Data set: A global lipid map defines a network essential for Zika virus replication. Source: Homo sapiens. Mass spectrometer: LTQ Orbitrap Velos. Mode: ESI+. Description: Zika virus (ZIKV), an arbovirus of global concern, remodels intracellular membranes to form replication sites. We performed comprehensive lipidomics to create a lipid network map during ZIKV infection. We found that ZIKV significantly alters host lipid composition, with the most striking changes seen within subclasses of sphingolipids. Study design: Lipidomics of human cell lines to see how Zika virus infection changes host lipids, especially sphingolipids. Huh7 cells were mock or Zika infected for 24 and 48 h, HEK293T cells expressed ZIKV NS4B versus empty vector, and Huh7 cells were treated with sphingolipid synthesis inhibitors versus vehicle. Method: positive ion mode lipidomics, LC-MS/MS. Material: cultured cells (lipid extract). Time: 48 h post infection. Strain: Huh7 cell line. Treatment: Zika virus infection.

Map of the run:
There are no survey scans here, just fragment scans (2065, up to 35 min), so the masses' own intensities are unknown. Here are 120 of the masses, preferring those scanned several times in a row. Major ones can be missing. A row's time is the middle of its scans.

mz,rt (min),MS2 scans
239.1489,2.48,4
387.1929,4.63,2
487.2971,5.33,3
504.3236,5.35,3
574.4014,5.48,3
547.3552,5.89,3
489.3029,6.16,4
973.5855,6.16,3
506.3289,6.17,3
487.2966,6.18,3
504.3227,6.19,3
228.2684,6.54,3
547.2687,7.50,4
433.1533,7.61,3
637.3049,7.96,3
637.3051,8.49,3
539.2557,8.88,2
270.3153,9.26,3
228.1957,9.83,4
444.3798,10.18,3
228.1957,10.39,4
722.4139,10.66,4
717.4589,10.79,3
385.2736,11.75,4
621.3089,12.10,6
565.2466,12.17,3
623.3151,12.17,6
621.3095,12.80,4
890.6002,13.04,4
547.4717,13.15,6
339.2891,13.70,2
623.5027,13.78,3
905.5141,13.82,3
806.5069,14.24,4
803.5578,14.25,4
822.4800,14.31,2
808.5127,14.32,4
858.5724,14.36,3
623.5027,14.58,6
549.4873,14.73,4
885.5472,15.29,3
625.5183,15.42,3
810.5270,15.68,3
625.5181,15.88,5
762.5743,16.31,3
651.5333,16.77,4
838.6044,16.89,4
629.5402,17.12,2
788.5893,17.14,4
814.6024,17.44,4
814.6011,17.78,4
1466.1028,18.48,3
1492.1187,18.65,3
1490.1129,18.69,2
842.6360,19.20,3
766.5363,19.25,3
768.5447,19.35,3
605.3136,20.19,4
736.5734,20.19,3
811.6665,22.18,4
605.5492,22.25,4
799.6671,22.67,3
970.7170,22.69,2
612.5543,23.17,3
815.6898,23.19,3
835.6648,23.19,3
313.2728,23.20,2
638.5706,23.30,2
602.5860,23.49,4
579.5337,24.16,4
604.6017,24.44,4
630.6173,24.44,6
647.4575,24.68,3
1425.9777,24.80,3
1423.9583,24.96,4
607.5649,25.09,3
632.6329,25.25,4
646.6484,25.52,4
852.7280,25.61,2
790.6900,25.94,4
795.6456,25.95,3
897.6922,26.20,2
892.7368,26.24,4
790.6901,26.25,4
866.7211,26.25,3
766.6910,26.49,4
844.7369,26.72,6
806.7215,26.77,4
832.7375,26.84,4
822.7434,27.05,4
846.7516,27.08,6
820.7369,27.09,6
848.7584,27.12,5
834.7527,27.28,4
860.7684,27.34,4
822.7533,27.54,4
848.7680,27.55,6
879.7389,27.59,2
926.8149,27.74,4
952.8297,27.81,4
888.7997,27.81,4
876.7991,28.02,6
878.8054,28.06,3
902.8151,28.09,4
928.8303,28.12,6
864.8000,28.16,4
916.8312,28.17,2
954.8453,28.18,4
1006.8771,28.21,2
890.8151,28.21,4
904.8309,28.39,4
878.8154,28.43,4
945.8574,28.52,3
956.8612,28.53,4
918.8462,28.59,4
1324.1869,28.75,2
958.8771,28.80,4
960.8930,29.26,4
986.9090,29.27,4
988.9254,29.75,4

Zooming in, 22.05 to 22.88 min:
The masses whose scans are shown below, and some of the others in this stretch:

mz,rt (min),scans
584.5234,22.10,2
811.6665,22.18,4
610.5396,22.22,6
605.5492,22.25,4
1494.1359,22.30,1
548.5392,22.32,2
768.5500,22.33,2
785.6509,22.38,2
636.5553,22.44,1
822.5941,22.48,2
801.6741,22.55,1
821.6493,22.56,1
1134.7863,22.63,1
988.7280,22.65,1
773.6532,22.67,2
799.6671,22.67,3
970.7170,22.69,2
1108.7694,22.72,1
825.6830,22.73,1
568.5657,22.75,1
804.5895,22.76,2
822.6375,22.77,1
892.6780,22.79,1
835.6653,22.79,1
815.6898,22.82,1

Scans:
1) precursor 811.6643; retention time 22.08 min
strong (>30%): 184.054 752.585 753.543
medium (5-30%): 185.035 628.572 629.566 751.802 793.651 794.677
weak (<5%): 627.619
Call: Ion formula probably C47H92N2O6P+. A better scan would help confirm this. Much of the strong signal is not assigned to this ion.

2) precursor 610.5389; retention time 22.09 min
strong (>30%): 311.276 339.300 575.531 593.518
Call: Ion formula probably C37H72NO5+. A better scan would help confirm this.

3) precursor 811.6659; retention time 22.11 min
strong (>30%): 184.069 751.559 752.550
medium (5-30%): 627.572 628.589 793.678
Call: Ion formula probably C47H92N2O6P+. Much of the strong signal is not assigned to this ion.

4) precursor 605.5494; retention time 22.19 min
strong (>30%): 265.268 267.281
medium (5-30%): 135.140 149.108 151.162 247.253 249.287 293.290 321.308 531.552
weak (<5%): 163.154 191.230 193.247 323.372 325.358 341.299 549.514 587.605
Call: Ion formula probably C39H73O4+. A better scan would help confirm this.

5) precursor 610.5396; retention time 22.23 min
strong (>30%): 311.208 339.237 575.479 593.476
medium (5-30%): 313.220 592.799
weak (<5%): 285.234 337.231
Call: Ion formula probably C37H72NO5+. A better scan would help confirm this.

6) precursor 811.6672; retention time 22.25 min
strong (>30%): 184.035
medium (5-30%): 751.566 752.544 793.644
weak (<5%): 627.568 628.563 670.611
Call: Ion formula probably C47H92N2O6P+. A better scan would help confirm this.

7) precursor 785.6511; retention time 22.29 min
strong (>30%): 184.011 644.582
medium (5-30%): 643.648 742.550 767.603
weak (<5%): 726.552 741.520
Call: Ion formula probably C45H90N2O6P+.

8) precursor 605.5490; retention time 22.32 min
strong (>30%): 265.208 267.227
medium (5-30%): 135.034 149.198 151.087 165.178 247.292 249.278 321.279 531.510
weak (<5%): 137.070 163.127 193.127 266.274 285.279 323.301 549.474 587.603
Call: Ion formula probably C39H73O4+. A better scan would help confirm this.

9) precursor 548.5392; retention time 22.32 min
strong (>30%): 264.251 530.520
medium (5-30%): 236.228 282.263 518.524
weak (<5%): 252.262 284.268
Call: The ion is C36H70NO2+. A better scan would help confirm this. Much of the strong signal is not assigned to this ion.

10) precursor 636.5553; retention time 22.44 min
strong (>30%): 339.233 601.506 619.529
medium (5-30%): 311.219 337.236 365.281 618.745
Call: Ion formula probably C39H74NO5+. A better scan would help confirm this.

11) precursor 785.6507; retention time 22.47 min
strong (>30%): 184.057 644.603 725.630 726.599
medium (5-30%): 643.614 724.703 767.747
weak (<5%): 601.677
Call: Probably SM 40:2;O2, C45H89N2O6P, as [M+H]+.
Peak formulas, by exact mass: 725.630 C43H86N2O4P+

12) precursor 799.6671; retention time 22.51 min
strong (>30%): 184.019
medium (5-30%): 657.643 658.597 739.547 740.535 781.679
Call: The ion is C46H92N2O6P+. A better scan would help confirm this.

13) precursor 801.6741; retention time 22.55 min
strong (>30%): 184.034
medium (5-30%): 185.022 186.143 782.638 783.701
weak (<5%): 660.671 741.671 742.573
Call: Ion formula probably C46H92N2O6P+. What was isolated is the M+2 isotope of that ion.

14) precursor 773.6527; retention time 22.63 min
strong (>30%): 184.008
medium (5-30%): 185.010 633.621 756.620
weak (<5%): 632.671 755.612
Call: Ion formula probably C44H90N2O6P+. A better scan would help confirm this.

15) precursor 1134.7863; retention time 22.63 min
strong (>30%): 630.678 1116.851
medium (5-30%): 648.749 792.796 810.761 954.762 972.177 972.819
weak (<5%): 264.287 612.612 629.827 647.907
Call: Ion formula probably C60H112NO18+. A better scan would help confirm this.

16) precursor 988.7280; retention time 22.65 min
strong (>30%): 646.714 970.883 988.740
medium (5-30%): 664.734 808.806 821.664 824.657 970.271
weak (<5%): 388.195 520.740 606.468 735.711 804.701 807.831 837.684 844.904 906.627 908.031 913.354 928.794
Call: Ion formula probably C54H102NO14+. This ion alone may not settle the call.

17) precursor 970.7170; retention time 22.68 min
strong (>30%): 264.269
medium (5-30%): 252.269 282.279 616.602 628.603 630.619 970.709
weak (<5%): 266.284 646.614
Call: Tentatively the lipid Hex2Cer 42:3;O2 (C54H99NO13, [M+H]+).
Peak formulas, by exact mass: 252.269 C17H34N+; 264.269 C18H34N+; 282.279 C18H36NO+; 616.602 C41H78NO2+; 628.603 C42H78NO2+; 630.619 C42H80NO2+; 646.614 C42H80NO3+; 970.709 precursor

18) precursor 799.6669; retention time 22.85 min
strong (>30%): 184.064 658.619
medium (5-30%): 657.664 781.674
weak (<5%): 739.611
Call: Tentatively the lipid SM 41:2;O2 (C46H91N2O6P, [M+H]+). A better scan would help confirm this.
Peak formulas, by exact mass: 657.664 C44H85N2O+; 739.611 C43H84N2O5P+

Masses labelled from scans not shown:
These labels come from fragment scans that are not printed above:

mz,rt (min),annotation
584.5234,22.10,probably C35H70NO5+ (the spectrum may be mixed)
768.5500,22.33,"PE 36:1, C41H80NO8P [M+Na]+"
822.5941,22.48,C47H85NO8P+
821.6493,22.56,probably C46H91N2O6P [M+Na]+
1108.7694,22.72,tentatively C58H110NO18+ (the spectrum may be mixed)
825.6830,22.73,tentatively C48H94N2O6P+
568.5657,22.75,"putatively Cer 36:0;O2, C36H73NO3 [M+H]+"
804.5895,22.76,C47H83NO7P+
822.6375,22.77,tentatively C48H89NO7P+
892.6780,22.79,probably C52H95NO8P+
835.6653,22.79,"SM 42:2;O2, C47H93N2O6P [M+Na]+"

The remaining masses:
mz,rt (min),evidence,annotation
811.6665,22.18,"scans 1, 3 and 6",tentatively C47H92N2O6P+ (the spectrum may be mixed)
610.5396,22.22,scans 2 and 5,tentatively C37H72NO5+
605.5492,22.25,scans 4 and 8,tentatively C39H73O4+
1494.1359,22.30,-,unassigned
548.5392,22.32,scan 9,probably C36H70NO2+ (the spectrum may be mixed)
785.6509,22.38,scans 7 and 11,"likely SM 40:2;O2, C45H89N2O6P [M+H]+"
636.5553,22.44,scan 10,tentatively C39H74NO5+
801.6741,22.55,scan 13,perhaps an isotope peak of C46H92N2O6P+
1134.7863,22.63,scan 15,tentatively C60H112NO18+
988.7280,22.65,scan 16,tentatively C54H102NO14+
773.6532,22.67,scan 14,tentatively C44H90N2O6P+
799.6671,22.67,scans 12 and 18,"tentatively SM 41:2;O2, C46H91N2O6P [M+H]+"
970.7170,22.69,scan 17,"tentatively Hex2Cer 42:3;O2, C54H99NO13 [M+H]+"
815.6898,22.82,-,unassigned